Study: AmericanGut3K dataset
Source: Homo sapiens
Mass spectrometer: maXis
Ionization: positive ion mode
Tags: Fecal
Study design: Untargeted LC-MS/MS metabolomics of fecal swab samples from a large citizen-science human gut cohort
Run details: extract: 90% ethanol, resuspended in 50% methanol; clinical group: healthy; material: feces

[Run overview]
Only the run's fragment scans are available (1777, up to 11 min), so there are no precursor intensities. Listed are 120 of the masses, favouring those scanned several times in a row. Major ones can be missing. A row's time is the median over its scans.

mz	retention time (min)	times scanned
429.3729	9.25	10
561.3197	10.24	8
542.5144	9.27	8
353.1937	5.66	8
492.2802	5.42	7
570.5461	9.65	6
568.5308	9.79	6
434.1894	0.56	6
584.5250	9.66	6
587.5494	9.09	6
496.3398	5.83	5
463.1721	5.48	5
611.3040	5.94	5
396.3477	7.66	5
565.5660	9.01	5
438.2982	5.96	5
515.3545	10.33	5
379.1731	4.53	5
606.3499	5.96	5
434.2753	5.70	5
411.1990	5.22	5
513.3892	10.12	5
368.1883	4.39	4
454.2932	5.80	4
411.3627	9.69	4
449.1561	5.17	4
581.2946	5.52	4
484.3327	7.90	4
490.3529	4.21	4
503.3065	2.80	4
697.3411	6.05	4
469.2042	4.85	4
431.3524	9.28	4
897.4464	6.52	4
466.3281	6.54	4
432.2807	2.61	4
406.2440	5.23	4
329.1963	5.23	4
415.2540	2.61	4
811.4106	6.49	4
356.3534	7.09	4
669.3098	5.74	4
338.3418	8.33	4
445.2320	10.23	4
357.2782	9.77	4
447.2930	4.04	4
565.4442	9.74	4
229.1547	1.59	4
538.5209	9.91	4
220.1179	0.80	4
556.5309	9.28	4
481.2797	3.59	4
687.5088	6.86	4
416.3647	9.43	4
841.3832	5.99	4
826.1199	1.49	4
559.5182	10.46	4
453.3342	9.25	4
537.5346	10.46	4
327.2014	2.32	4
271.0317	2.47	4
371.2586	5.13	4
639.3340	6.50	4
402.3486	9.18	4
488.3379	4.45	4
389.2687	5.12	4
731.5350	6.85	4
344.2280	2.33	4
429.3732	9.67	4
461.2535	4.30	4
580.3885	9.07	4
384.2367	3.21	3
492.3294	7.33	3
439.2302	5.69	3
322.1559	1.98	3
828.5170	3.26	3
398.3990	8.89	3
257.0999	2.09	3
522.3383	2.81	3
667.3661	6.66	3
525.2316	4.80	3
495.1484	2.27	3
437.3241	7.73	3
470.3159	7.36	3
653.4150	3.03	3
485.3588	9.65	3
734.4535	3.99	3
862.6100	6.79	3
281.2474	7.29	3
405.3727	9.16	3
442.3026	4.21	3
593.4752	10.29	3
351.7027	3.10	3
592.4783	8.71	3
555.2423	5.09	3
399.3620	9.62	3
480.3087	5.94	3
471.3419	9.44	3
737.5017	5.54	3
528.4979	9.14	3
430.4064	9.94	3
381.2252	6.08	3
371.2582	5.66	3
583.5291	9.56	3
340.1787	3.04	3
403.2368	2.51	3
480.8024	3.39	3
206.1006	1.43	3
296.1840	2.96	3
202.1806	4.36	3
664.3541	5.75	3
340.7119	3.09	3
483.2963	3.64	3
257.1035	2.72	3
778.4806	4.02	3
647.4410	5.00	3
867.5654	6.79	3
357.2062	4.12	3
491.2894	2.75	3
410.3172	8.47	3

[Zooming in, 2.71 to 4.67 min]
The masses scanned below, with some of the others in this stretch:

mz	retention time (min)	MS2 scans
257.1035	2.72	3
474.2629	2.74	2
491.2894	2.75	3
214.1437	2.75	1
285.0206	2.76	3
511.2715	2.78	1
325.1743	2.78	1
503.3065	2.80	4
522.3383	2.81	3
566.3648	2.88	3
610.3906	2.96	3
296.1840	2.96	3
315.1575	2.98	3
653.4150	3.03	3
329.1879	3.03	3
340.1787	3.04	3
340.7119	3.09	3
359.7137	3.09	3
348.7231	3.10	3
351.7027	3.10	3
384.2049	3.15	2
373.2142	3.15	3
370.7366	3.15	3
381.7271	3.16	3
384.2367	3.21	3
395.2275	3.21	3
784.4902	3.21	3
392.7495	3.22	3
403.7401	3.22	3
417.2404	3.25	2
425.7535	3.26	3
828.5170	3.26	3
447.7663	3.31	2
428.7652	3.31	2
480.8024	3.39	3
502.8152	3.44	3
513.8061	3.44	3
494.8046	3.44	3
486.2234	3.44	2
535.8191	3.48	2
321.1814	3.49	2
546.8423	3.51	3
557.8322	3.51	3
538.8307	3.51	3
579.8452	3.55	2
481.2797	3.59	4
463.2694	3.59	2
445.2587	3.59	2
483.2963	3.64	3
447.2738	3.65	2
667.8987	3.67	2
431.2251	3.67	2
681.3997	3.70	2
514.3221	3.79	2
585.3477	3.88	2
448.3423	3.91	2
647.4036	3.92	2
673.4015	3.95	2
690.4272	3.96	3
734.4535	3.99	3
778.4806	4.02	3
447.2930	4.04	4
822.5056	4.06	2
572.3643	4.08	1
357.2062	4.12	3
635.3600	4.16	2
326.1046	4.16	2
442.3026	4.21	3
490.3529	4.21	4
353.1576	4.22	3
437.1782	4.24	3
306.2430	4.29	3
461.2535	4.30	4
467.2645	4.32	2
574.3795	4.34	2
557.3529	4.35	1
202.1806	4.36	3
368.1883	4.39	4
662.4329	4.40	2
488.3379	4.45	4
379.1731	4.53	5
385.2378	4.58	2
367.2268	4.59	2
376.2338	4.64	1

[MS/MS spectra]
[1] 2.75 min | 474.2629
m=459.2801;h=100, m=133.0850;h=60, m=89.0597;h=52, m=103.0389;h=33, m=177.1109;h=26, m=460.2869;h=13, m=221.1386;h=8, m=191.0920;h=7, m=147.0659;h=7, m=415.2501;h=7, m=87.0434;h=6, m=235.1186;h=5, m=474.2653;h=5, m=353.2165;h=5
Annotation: Small ions: 103.0389 C4H7O3+, 89.0597 C4H9O2+, 87.0434 C4H7O2+.

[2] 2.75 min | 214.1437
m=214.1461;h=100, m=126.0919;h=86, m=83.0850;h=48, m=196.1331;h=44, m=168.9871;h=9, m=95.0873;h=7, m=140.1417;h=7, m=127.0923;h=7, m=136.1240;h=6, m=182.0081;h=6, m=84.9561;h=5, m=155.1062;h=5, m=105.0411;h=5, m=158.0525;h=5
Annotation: Candidate ion formulas, none certain: C11H20NO3+ 0.92. The first would be C11H19NO3 as [M+H]+. Assuming C11H20NO3+: fragment formulas: 196.1331 C11H18NO2+, 155.1062 C9H15O2+, 126.0919 C7H12NO+, 83.0850 C6H11+. Losses from the precursor: H2O to 196.1331.

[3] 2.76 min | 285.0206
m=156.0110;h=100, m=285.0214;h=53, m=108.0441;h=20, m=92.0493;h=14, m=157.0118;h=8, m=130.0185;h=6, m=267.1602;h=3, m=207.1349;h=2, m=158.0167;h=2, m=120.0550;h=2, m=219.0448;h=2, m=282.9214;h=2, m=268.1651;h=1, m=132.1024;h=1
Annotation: [M+H]+ of C10H9ClN4O2S: Sulfachloropyridazine, Nc1ccc(S(=O)(=O)Nc2ccc(Cl)nn2)cc1. Class: Benzene and substituted derivatives.
Peak formulas, by exact mass:
  92.0493 C6H6N+ (*c1ccc(N)cc1)
  108.0441 C6H6NO+ (C4H4ClN3OS lost)
  156.0110 C6H6NO2S+ (*S(=O)(=O)c1ccc(N)cc1)
  285.0214 precursor
Structure candidates for C10H9ClN4O2S [M+H]+, most likely first:
  Sulfachloropyridazine, Nc1ccc(S(=O)(=O)Nc2ccc(Cl)nn2)cc1 (0.90)
  Sulfaclozine, Nc1ccc(S(=O)(=O)Nc2cncc(Cl)n2)cc1 (0.04)
  something else (0.06)

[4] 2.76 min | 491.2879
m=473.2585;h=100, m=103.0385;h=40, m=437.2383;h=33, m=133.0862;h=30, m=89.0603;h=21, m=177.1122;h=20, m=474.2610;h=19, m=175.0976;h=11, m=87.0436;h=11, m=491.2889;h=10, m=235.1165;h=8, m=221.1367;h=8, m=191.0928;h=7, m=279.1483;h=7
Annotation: Small ions: 133.0862 C6H13O3+, 103.0385 C4H7O3+, 89.0603 C4H9O2+, 87.0436 C4H7O2+.

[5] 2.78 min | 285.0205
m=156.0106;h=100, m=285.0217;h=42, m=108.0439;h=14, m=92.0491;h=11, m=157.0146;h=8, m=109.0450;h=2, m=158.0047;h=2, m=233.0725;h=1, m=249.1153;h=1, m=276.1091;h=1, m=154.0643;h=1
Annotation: [M+H]+ of C10H9ClN4O2S: Sulfachloropyridazine, Nc1ccc(S(=O)(=O)Nc2ccc(Cl)nn2)cc1. Class: Benzene and substituted derivatives.
Peak formulas, by exact mass:
  92.0491 C6H6N+ (*c1ccc(N)cc1)
  108.0439 C6H6NO+ (C4H4ClN3OS lost)
  156.0106 C6H6NO2S+ (*S(=O)(=O)c1ccc(N)cc1)
  285.0217 precursor
Structure candidates for C10H9ClN4O2S [M+H]+, most likely first:
  Sulfachloropyridazine, Nc1ccc(S(=O)(=O)Nc2ccc(Cl)nn2)cc1 (0.91)
  Sulfaclozine, Nc1ccc(S(=O)(=O)Nc2cncc(Cl)n2)cc1 (0.04)
  something else (0.05)

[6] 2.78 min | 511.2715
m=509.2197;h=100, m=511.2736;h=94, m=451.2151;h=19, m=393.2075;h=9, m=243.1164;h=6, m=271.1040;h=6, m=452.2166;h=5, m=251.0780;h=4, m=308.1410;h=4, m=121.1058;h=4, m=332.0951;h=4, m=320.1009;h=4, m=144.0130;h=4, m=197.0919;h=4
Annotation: Ion formula probably C21H44NaO12+. Another ion of the same compound would help confirm this.

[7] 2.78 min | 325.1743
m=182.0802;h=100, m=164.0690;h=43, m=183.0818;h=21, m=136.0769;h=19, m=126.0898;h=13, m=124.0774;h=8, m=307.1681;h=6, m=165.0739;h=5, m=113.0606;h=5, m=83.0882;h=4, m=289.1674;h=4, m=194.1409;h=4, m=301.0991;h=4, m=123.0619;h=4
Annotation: Ion formula probably C16H25N2O5+. This scan alone may not settle the call.
Peak formulas, by exact mass:
  182.0802 C9H12NO3+ (C7H13NO2 lost)

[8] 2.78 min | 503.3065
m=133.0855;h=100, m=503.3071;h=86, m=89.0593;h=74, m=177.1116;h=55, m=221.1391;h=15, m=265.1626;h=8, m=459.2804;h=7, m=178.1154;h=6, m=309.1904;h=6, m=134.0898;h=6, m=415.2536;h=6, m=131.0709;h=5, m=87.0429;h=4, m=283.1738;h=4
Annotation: [M+H]+ of undecaethylene glycol (C22H46O12); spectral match. O(CCOCCOCCO)CCOCCOCCOCCOCCOCCOCCOCCO. Class: Organooxygen compounds.
Peak formulas, by exact mass:
  87.0429 C4H7O2+
  89.0593 C4H9O2+ (*CCOCCO)
  131.0709 C6H11O3+
  133.0855 C6H13O3+ (*CCOCCOCCO)
  177.1116 C8H17O4+ (*CCOCCOCCOCCO)
  221.1391 C10H21O5+ (*CCOCCOCCOCCOCCO)
  265.1626 C12H25O6+ (*CCOCCOCCOCCOCCOCCO)
  283.1738 C12H27O7+ (*OCCOCCOCCOCCOCCOCCO)
  459.2804 C20H43O11+ (C2H4O lost)
  503.3071 precursor

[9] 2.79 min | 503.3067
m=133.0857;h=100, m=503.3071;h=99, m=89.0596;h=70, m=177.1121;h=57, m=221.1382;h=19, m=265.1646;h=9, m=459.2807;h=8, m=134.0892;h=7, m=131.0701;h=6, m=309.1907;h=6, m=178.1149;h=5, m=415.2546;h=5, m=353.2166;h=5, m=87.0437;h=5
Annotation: C22H46O12, seen as [M+H]+. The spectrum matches undecaethylene glycol, OCCOCCOCCOCCOCCOCCOCCOCCOCCOCCOCCO (MSI level 2). (Organooxygen compounds).
Peak formulas, by exact mass:
  87.0437 C4H7O2+
  89.0596 C4H9O2+ (*CCOCCO)
  131.0701 C6H11O3+
  133.0857 C6H13O3+ (*CCOCCOCCO)
  177.1121 C8H17O4+ (*CCOCCOCCOCCO)
  221.1382 C10H21O5+ (*CCOCCOCCOCCOCCO)
  265.1646 C12H25O6+ (*CCOCCOCCOCCOCCOCCO)
  459.2807 C20H43O11+ (C2H4O lost)
  503.3071 precursor

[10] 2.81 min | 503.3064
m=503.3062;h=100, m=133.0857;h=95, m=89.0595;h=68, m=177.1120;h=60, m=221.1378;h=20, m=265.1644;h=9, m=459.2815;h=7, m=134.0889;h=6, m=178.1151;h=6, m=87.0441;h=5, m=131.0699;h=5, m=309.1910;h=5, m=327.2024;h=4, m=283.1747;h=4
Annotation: Level 2: undecaethylene glycol | C22H46O12 | [M+H]+ | OCCOCCOCCOCCOCCOCCOCCOCCOCCOCCOCCO. Compound class: Organooxygen compounds.
Peak formulas, by exact mass:
  87.0441 C4H7O2+
  89.0595 C4H9O2+ (*CCOCCO)
  131.0699 C6H11O3+
  133.0857 C6H13O3+ (*CCOCCOCCO)
  177.1120 C8H17O4+ (*CCOCCOCCOCCO)
  221.1378 C10H21O5+ (*CCOCCOCCOCCOCCO)
  265.1644 C12H25O6+ (*CCOCCOCCOCCOCCOCCO)
  283.1747 C12H27O7+ (*OCCOCCOCCOCCOCCOCCO)
  327.2024 C14H31O8+ (*OCCOCCOCCOCCOCCOCCOCCO)
  459.2815 C20H43O11+ (C2H4O lost)
  503.3062 precursor

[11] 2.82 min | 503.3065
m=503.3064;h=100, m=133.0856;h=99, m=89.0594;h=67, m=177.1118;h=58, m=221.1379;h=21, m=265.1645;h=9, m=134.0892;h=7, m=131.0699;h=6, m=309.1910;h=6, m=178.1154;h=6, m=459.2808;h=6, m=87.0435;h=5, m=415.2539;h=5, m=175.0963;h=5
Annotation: Level 2: undecaethylene glycol | C22H46O12 | [M+H]+ | OCCOCCOCCOCCOCCOCCOCCOCCOCCOCCOCCO. Belongs to Organic oxygen compounds / Organooxygen compounds.
Peak formulas, by exact mass:
  87.0435 C4H7O2+
  89.0594 C4H9O2+ (*CCOCCO)
  131.0699 C6H11O3+
  133.0856 C6H13O3+ (*CCOCCOCCO)
  175.0963 C8H15O4+
  177.1118 C8H17O4+ (*CCOCCOCCOCCO)
  221.1379 C10H21O5+ (*CCOCCOCCOCCOCCO)
  265.1645 C12H25O6+ (*CCOCCOCCOCCOCCOCCO)
  459.2808 C20H43O11+ (C2H4O lost)
  503.3064 precursor

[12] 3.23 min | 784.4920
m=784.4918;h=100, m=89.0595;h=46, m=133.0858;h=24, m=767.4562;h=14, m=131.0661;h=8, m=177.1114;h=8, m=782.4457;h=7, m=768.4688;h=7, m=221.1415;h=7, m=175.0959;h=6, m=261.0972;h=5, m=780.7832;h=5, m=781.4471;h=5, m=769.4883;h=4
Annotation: [M+NH4]+ of C34H70O18: HO-PEG17-OH, OCCOCCOCCOCCOCCOCCOCCOCCOCCOCCOCCOCCOCCOCCOCCOCCOCCO.
Peak formulas, by exact mass:
  89.0595 C4H9O2+ (*CCOCCO)
  133.0858 C6H13O3+ (*CCOCCOCCO)
  175.0959 C8H15O4+
  177.1114 C8H17O4+ (*CCOCCOCCOCCO)
  221.1415 C13H19NO2+•
  261.0972 C11H17O7+
  784.4918 precursor
Structure candidates for C34H70O18 [M+NH4]+, most likely first:
  HO-PEG17-OH, OCCOCCOCCOCCOCCOCCOCCOCCOCCOCCOCCOCCOCCOCCOCCOCCOCCO (0.98)
  something else (0.02)

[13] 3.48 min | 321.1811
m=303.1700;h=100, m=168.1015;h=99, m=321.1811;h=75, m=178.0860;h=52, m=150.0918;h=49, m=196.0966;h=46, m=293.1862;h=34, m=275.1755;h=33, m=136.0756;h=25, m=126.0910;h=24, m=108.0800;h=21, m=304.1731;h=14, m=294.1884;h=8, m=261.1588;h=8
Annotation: C17H25N2O4+; most likely C17H24N2O4 as [M+H]+. No structure assigned.
Peak formulas, by exact mass:
  108.0800 C7H10N+
  126.0910 C7H12NO+ (C10H13NO3 lost)
  136.0756 C8H10NO+ (C9H15NO3 lost)
  150.0918 C9H12NO+ (C8H13NO3 lost)
  168.1015 C9H14NO2+ (C8H11NO2 lost)
  178.0860 C10H12NO2+ (C7H13NO2 lost)
  196.0966 C10H14NO3+ (C7H11NO lost)
  261.1588 C15H21N2O2+ (C2H4O2 lost)
  275.1755 C16H23N2O2+ (CH2O2 lost)
  293.1862 C16H25N2O3+ (CO lost)
  303.1700 C17H23N2O3+ (H2O lost)
  321.1811 precursor

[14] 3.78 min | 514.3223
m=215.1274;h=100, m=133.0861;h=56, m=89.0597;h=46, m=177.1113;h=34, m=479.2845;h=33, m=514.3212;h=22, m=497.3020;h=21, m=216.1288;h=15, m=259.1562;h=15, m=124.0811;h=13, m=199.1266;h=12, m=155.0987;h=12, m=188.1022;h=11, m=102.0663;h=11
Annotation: C23H48NO11+; most likely C23H44O11 as [M+NH4]+. No structure assigned.
Peak formulas, by exact mass:
  89.0597 C4H9O2+
  133.0861 C6H13O3+
  177.1113 C8H17O4+
  215.1274 C11H19O4+
  259.1562 C16H21NO2+•
  479.2845 C23H43O10+ (H2O + NH3 lost)
  514.3212 precursor
Structure candidates for C23H44O11 [M+NH4]+, most likely first:
  O=C(O)CCCCCCCC(=O)OCCOCCOCCOCCOCCOCCOCCO (in silico) (0.18)
  something else (0.82)

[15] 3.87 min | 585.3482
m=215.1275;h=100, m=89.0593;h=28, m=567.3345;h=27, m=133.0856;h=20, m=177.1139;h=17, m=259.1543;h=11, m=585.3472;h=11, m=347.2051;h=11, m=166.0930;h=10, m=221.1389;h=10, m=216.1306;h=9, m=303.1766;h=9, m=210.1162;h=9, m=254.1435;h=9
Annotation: C27H53O13+; most likely C27H52O13 as [M+H]+. No structure assigned.
Peak formulas, by exact mass:
  89.0593 C4H9O2+
  133.0856 C6H13O3+
  215.1275 C11H19O4+
  221.1389 C10H21O5+
  259.1543 C13H23O5+
  347.2051 C17H31O7+
  567.3345 C27H51O12+ (H2O lost)
  585.3472 precursor
Structure candidates for C27H52O13 [M+H]+, most likely first:
  O=C(O)CCCCCCCC(=O)OCCOCCOCCOCCOCCOCCOCCOCCOCCO (in silico) (0.17)
  O=C(CCCCCCCC(=O)OCCOCCOCCOCCOCCO)OCCOCCOCCOCCO (in silico) (0.04)
  something else (0.79)

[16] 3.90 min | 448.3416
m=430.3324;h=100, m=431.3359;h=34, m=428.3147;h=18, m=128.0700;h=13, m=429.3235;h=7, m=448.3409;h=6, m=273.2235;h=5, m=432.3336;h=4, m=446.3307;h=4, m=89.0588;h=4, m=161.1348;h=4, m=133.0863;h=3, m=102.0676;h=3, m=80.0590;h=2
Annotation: Ion formula C27H46NO4+; adduct and structure open. Class: Steroids and steroid derivatives.
Peak formulas, by exact mass:
  128.0700 C6H10NO2+
  430.3324 C27H44NO3+ (H2O lost)
  448.3409 precursor

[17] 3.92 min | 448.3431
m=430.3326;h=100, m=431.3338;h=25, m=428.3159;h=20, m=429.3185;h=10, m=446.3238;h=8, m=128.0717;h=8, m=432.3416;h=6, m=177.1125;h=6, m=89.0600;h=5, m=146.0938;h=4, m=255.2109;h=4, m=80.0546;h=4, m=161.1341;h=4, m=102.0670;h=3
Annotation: Ion formula C27H46NO4+; adduct and structure open. Class: Steroids and steroid derivatives.
Peak formulas, by exact mass:
  255.2109 C19H27+ (C8H19NO4 lost)
  430.3326 C27H44NO3+ (H2O lost)

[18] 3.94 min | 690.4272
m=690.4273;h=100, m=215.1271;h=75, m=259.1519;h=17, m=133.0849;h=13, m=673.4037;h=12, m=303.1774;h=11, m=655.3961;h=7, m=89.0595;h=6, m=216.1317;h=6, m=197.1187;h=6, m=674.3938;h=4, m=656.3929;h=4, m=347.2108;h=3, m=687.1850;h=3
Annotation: C31H64NO15+; most likely C31H60O15 as [M+NH4]+. No structure assigned.
Peak formulas, by exact mass:
  89.0595 C4H9O2+
  133.0849 C6H13O3+
  215.1271 C11H19O4+
  259.1519 C13H23O5+
  674.3938 C30H60NO15+ (CH4 lost)
  690.4273 precursor
Structure candidates for C31H60O15 [M+NH4]+, most likely first:
  O=C(O)CCCCCCCC(=O)OCCOCCOCCOCCOCCOCCOCCOCCOCCOCCOCCO (in silico) (0.19)
  something else (0.81)

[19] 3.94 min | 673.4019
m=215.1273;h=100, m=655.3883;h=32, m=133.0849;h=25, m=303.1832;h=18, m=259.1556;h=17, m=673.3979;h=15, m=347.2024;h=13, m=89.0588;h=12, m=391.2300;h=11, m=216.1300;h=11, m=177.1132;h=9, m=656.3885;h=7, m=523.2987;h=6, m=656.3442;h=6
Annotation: Appears at about the same time as scan 18, and together they fit one molecule, C31H60O15, as [M+NH4]+ there and [M+H]+ here. The ion is then C31H61O15+.
Peak formulas, by exact mass:
  89.0588 C4H9O2+
  133.0849 C6H13O3+
  215.1273 C11H19O4+
  391.2300 C19H35O8+
  655.3883 C31H59O14+ (H2O lost)
  673.3979 precursor
Structure candidates for C31H60O15 [M+H]+, most likely first:
  O=C(O)CCCCCCCC(=O)OCCOCCOCCOCCOCCOCCOCCOCCOCCOCCOCCO (in silico) (0.22)
  something else (0.78)

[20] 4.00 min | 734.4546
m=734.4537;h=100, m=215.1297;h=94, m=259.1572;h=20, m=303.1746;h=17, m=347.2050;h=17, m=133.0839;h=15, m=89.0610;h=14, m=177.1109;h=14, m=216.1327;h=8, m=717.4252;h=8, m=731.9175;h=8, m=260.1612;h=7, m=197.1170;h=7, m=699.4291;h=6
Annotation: Ion formula C33H68NO16+; adduct and structure open.
Peak formulas, by exact mass:
  177.1109 C8H17O4+
  197.1170 C11H17O3+
  215.1297 C14H17NO+•
  259.1572 C16H21NO2+•
  303.1746 C22H23O+
  347.2050 C17H31O7+
  717.4252 C33H65O16+ (NH3 lost)
  734.4537 precursor

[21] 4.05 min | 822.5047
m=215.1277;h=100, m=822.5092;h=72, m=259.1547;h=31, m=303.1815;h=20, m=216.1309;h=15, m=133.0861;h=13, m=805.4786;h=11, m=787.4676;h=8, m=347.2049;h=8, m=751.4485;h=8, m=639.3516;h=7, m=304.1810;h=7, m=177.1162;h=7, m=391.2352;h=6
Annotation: Ion formula C37H76NO18+; adduct and structure open.
Peak formulas, by exact mass:
  133.0861 C6H13O3+
  215.1277 C11H19O4+
  259.1547 C13H23O5+
  347.2049 C17H31O7+
  751.4485 C37H67O15+
  787.4676 C37H71O17+ (H2O + NH3 lost)
  805.4786 C37H73O18+ (NH3 lost)
  822.5092 precursor

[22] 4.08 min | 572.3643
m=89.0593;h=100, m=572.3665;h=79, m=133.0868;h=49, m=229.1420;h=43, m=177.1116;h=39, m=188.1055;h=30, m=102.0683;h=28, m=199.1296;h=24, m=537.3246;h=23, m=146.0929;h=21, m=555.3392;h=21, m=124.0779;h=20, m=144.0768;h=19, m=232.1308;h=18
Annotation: Ion formula C26H54NO12+; adduct and structure open.
Peak formulas, by exact mass:
  89.0593 C4H9O2+
  177.1116 C8H17O4+
  188.1055 C12H14NO+
  229.1420 C12H21O4+
  537.3246 C26H49O11+ (H2O + NH3 lost)
  555.3392 C26H51O12+ (NH3 lost)
  572.3665 precursor

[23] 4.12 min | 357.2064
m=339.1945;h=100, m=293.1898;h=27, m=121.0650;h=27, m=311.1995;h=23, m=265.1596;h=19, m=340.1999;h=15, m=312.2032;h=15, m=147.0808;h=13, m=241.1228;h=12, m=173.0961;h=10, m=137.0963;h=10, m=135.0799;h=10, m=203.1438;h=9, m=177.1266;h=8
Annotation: Ion formula C22H29O4+; adduct and structure open. Class: Steroids and steroid derivatives.
Peak formulas, by exact mass:
  121.0650 C8H9O+
  135.0799 C9H11O+
  137.0963 C9H13O+
  147.0808 C10H11O+
  173.0961 C12H13O+ (C10H16O3 lost)
  177.1266 C12H17O+ (C10H12O3 lost)
  203.1438 C14H19O+ (C8H10O3 lost)
  241.1228 C16H17O2+ (C6H12O2 lost)
  265.1596 C19H21O+ (C3H8O3 lost)
  293.1898 C21H25O+ (CH2O2 + H2O lost)
  311.1995 C21H27O2+ (CH2O2 lost)
  339.1945 C22H27O3+ (H2O lost)

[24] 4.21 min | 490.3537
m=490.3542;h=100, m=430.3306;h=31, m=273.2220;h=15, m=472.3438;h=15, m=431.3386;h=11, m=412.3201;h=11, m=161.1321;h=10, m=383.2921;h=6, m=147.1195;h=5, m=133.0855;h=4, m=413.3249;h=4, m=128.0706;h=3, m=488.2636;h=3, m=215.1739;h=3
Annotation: Ion formula C29H48NO5+; adduct and structure open. Class: Steroids and steroid derivatives.
Peak formulas, by exact mass:
  128.0706 C6H10NO2+
  161.1321 C12H17+
  273.2220 C19H29O+
  383.2921 C26H39O2+ (C3H9NO3 lost)
  412.3201 C27H42NO2+ (C2H6O3 lost)
  430.3306 C27H44NO3+ (C2H4O2 lost)
  431.3386 C27H45NO3+•
  472.3438 C29H46NO4+ (H2O lost)
  490.3542 precursor

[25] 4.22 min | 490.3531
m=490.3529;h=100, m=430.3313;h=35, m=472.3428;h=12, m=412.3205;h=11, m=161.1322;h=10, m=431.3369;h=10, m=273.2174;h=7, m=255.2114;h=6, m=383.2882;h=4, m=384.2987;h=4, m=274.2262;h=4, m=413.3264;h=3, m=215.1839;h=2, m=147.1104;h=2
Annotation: C29H48NO5+; most likely C29H47NO5 as [M+H]+. No structure assigned. Class: Steroids and steroid derivatives.
Peak formulas, by exact mass:
  161.1322 C12H17+
  255.2114 C19H27+
  412.3205 C27H42NO2+ (C2H6O3 lost)
  430.3313 C27H44NO3+ (C2H4O2 lost)
  472.3428 C29H46NO4+ (H2O lost)
  490.3529 precursor
Structure candidates for C29H47NO5 [M+H]+, most likely first:
  CC(=O)OC1CC(CO)CNC12OC1CC3C4CCC5CC(O)CCC5(C)C4CCC3(C)C1C2C (in silico) (0.15)
  CC(=O)OC1CCC2(C)C(CCC3C2CCC2(C)C3CC3OC4(NCC(CO)CC4O)C(C)C32)C1 (in silico) (0.03)
  something else (0.82)

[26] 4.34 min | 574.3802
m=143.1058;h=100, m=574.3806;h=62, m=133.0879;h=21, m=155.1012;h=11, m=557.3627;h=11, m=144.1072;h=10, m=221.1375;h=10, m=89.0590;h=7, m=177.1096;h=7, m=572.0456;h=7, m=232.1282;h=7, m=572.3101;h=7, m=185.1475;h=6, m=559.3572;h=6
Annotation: Ion formula C26H56NO12+; adduct and structure open.
Peak formulas, by exact mass:
  89.0590 C4H9O2+
  133.0879 C9H11N+•
  143.1058 C8H15O2+
  221.1375 C10H21O5+
  574.3806 precursor

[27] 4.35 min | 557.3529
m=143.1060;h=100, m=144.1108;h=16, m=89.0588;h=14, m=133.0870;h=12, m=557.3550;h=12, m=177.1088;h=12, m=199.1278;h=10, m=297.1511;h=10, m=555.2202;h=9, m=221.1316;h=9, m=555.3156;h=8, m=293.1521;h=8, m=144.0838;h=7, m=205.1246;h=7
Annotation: Ion formula C26H53O12+; adduct and structure open.
Peak formulas, by exact mass:
  89.0588 C4H9O2+
  143.1060 C8H15O2+
  221.1316 C17H17+
  293.1521 C20H21O2+
  557.3550 precursor

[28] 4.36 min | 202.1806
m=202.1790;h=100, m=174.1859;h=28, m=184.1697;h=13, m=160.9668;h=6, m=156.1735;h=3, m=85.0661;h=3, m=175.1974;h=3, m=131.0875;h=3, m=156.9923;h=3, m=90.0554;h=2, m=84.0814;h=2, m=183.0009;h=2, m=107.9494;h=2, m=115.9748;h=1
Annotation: C11H24NO2+; most likely C11H23NO2 as [M+H]+. No structure assigned.
Peak formulas, by exact mass:
  84.0814 C5H10N+ (C6H14O2 lost)
  90.0554 C3H8NO2+ (C8H16 lost)
  156.1735 C10H22N+ (CH2O2 lost)
  174.1859 C10H24NO+ (CO lost)
  184.1697 C11H22NO+ (H2O lost)
  202.1790 precursor

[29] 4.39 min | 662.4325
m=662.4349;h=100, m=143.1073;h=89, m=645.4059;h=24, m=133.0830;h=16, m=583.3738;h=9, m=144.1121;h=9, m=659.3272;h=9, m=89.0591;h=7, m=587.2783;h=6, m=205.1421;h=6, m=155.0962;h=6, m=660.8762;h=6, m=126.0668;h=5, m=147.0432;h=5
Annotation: Ion formula C30H64NO14+; adduct and structure open.
Peak formulas, by exact mass:
  89.0591 C4H9O2+
  143.1073 C8H15O2+
  147.0432 C9H7O2+
  205.1421 C10H21O4+
  645.4059 C30H61O14+ (NH3 lost)
  662.4349 precursor

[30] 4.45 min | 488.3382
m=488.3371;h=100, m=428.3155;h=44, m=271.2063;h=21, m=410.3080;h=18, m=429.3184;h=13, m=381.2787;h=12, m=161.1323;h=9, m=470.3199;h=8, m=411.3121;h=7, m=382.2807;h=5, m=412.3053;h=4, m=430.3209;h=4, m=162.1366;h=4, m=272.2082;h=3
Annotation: C29H46NO5+; most likely C29H45NO5 as [M+H]+. No structure assigned. Class: Steroids and steroid derivatives.
Peak formulas, by exact mass:
  161.1323 C12H17+
  271.2063 C19H27O+
  381.2787 C26H37O2+ (C3H9NO3 lost)
  412.3053 C23H42NO5+ (C6H4 lost)
  428.3155 C27H42NO3+ (C2H4O2 lost)
  488.3371 precursor

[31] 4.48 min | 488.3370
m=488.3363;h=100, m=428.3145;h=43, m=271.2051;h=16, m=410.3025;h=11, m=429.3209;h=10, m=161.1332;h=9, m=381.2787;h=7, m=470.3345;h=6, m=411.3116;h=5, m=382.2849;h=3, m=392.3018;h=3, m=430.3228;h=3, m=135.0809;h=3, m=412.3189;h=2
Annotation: C29H46NO5+; most likely C29H45NO5 as [M+H]+. No structure assigned. Class: Steroids and steroid derivatives.
Peak formulas, by exact mass:
  135.0809 C9H11O+
  161.1332 C12H17+
  271.2051 C19H27O+
  381.2787 C26H37O2+ (C3H9NO3 lost)
  410.3025 C27H40NO2+ (C2H6O3 lost)
  411.3116 C24H43O5+ (C5H3N lost)
  412.3189 C27H42NO2+ (C2H4O3 lost)
  428.3145 C27H42NO3+ (C2H4O2 lost)
  429.3209 C27H43NO3+•
  488.3363 precursor

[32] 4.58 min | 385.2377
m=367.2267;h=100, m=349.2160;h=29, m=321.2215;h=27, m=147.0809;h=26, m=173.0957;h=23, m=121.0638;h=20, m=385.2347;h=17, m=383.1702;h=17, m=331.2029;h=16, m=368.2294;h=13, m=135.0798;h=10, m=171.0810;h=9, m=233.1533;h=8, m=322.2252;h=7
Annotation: C24H33O4+; most likely C24H32O4 as [M+H]+. No structure assigned.
Peak formulas, by exact mass:
  121.0638 C8H9O+
  135.0798 C9H11O+
  147.0809 C10H11O+
  171.0810 C12H11O+
  173.0957 C12H13O+
  233.1533 C15H21O2+ (C9H12O2 lost)
  321.2215 C23H29O+ (CH2O2 + H2O lost)
  331.2029 C24H27O+ (3 H2O lost)
  349.2160 C24H29O2+ (2 H2O lost)
  367.2267 C24H31O3+ (H2O lost)
  385.2347 precursor
Structure candidates for C24H32O4 [M+H]+, most likely first:
  CC(CCC(=O)O)C1CCC2C3CCC4=CC(=O)C=CC4(C)C3CC(=O)C12C (0.29)
  CC12C=CC(=O)C=C1CCC1C2CCC2(C)C1C1CCC1C2(O)CCC(=O)O (0.07)
  something else (0.64)

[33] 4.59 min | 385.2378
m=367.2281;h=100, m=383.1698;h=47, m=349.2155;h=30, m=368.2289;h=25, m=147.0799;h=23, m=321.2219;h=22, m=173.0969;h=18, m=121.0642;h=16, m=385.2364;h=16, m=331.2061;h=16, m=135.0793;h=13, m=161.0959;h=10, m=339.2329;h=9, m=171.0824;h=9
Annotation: C24H33O4+; most likely C24H32O4 as [M+H]+. No structure assigned.
Peak formulas, by exact mass:
  121.0642 C8H9O+
  135.0793 C9H11O+
  147.0799 C10H11O+
  161.0959 C11H13O+
  321.2219 C23H29O+ (CH2O2 + H2O lost)
  331.2061 C24H27O+ (3 H2O lost)
  339.2329 C23H31O2+ (CH2O2 lost)
  349.2155 C24H29O2+ (2 H2O lost)
  367.2281 C24H31O3+ (H2O lost)
  385.2364 precursor
Structure candidates for C24H32O4 [M+H]+, most likely first:
  CC(CCC(=O)O)C1CCC2C3CCC4=CC(=O)C=CC4(C)C3CC(=O)C12C (0.29)
  CC12C=CC(=O)C=C1CCC1C2CCC2(C)C1C1CCC1C2(O)CCC(=O)O (0.07)
  something else (0.64)

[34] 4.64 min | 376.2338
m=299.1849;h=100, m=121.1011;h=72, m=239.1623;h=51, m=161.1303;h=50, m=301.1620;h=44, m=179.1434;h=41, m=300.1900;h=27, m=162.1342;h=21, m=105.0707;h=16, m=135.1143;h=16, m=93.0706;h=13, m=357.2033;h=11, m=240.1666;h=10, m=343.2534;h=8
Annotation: C18H34NO7+; most likely C18H30O7 as [M+NH4]+. No structure assigned.
Peak formulas, by exact mass:
  93.0706 C7H9+
  121.1011 C9H13+
  179.1434 C12H19O+ (C6H15NO6 lost)
  239.1623 C14H23O3+ (C4H11NO4 lost)
  299.1849 C16H27O5+ (C2H7NO2 lost)
  301.1620 C15H25O6+ (C3H9NO lost)

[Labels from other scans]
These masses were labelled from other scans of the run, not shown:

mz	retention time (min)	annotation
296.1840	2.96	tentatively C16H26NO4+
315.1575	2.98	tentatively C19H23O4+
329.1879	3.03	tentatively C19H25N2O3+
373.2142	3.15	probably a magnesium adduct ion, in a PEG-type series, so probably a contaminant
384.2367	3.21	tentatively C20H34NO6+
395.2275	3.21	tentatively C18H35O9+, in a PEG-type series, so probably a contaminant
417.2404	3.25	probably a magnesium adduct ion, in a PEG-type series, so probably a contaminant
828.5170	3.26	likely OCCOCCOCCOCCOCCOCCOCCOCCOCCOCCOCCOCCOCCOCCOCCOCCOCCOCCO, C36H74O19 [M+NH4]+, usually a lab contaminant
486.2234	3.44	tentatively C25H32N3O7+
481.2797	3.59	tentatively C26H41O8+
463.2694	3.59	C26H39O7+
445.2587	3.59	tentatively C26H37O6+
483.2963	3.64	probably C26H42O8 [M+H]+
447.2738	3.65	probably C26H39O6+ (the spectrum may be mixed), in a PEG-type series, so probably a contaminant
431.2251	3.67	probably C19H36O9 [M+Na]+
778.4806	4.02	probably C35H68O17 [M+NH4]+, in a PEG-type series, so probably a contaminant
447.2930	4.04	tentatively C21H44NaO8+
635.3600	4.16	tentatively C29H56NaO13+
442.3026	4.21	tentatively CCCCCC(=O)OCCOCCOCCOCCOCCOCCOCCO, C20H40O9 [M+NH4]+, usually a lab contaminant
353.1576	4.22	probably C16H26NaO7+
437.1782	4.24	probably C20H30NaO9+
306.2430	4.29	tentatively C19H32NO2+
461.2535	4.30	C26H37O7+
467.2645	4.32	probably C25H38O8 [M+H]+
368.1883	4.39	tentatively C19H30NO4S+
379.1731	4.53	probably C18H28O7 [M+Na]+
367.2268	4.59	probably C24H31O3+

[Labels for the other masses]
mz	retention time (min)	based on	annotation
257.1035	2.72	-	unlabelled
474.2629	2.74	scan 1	unlabelled
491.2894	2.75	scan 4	unlabelled
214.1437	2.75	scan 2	unlabelled
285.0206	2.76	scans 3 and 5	Sulfachloropyridazine, C10H9ClN4O2S [M+H]+, often an added standard
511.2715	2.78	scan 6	tentatively C21H44NaO12+
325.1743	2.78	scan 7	tentatively C16H25N2O5+
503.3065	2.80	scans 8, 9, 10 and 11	putatively undecaethylene glycol, C22H46O12 [M+H]+, usually a lab contaminant
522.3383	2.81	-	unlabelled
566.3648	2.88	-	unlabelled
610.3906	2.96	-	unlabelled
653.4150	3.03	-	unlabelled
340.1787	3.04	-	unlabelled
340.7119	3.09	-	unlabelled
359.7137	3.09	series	probably a PEG-type polymer or detergent, in a series 44.026 Da apart in neutral mass
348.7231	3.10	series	probably a PEG-type polymer or detergent, in a series 44.026 Da apart in neutral mass
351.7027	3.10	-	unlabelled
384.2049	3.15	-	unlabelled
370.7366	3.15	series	probably a PEG-type polymer or detergent, in a series 44.026 Da apart in neutral mass
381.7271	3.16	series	probably a PEG-type polymer or detergent, in a series 44.026 Da apart in neutral mass
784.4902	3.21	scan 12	HO-PEG17-OH, C34H70O18 [M+NH4]+, usually a lab contaminant
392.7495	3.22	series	probably a PEG-type polymer or detergent, in a series 44.026 Da apart in neutral mass
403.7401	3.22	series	probably a PEG-type polymer or detergent, in a series 44.026 Da apart in neutral mass
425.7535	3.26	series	probably a PEG-type polymer or detergent, in a series 44.026 Da apart in neutral mass
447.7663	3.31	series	probably a PEG-type polymer or detergent, in a series 44.026 Da apart in neutral mass
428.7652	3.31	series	probably a PEG-type polymer or detergent, in a series 44.026 Da apart in neutral mass
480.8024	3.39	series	probably a PEG-type polymer or detergent, in a series 44.026 Da apart in neutral mass
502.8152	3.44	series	probably a PEG-type polymer or detergent, in a series 44.026 Da apart in neutral mass
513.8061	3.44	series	probably a PEG-type polymer or detergent, in a series 44.026 Da apart in neutral mass
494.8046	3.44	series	probably a PEG-type polymer or detergent, in a series 44.026 Da apart in neutral mass
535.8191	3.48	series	probably a PEG-type polymer or detergent, in a series 44.026 Da apart in neutral mass
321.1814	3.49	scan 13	probably C17H24N2O4 [M+H]+
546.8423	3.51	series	probably a PEG-type polymer or detergent, in a series 44.026 Da apart in neutral mass
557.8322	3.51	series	probably a PEG-type polymer or detergent, in a series 44.026 Da apart in neutral mass
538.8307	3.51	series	probably a PEG-type polymer or detergent, in a series 44.026 Da apart in neutral mass
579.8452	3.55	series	probably a PEG-type polymer or detergent, in a series 44.026 Da apart in neutral mass
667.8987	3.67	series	probably a PEG-type polymer or detergent, in a series 44.026 Da apart in neutral mass
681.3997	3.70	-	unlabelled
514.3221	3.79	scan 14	probably C23H44O11 [M+NH4]+
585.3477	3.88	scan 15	probably C27H52O13 [M+H]+, in a PEG-type series, so probably a contaminant
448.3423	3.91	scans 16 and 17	C27H46NO4+
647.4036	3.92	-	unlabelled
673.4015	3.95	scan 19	probably C31H60O15 [M+H]+, in a PEG-type series, so probably a contaminant
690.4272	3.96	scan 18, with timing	probably [M+NH4]+ of the molecule that gives 673.4015 (C31H60O15), in a PEG-type series, so probably a contaminant
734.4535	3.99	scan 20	C33H68NO16+, in a PEG-type series, so probably a contaminant
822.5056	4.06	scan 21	C37H76NO18+, in a PEG-type series, so probably a contaminant
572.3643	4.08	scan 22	C26H54NO12+
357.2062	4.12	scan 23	C22H29O4+
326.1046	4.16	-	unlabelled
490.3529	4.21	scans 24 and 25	probably C29H47NO5 [M+H]+
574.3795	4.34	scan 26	C26H56NO12+
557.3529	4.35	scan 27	C26H53O12+
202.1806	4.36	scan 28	probably C11H23NO2 [M+H]+
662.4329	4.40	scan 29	C30H64NO14+
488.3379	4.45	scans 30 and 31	probably C29H45NO5 [M+H]+
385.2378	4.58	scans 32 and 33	probably C24H32O4 [M+H]+
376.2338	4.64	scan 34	probably C18H30O7 [M+NH4]+

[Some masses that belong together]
- At 3.95 min, 2 masses probably come from one molecule, C31H60O15, in a PEG-type series, so probably a contaminant: 673.4015 [M+H]+ and 690.4272 [M+NH4]+.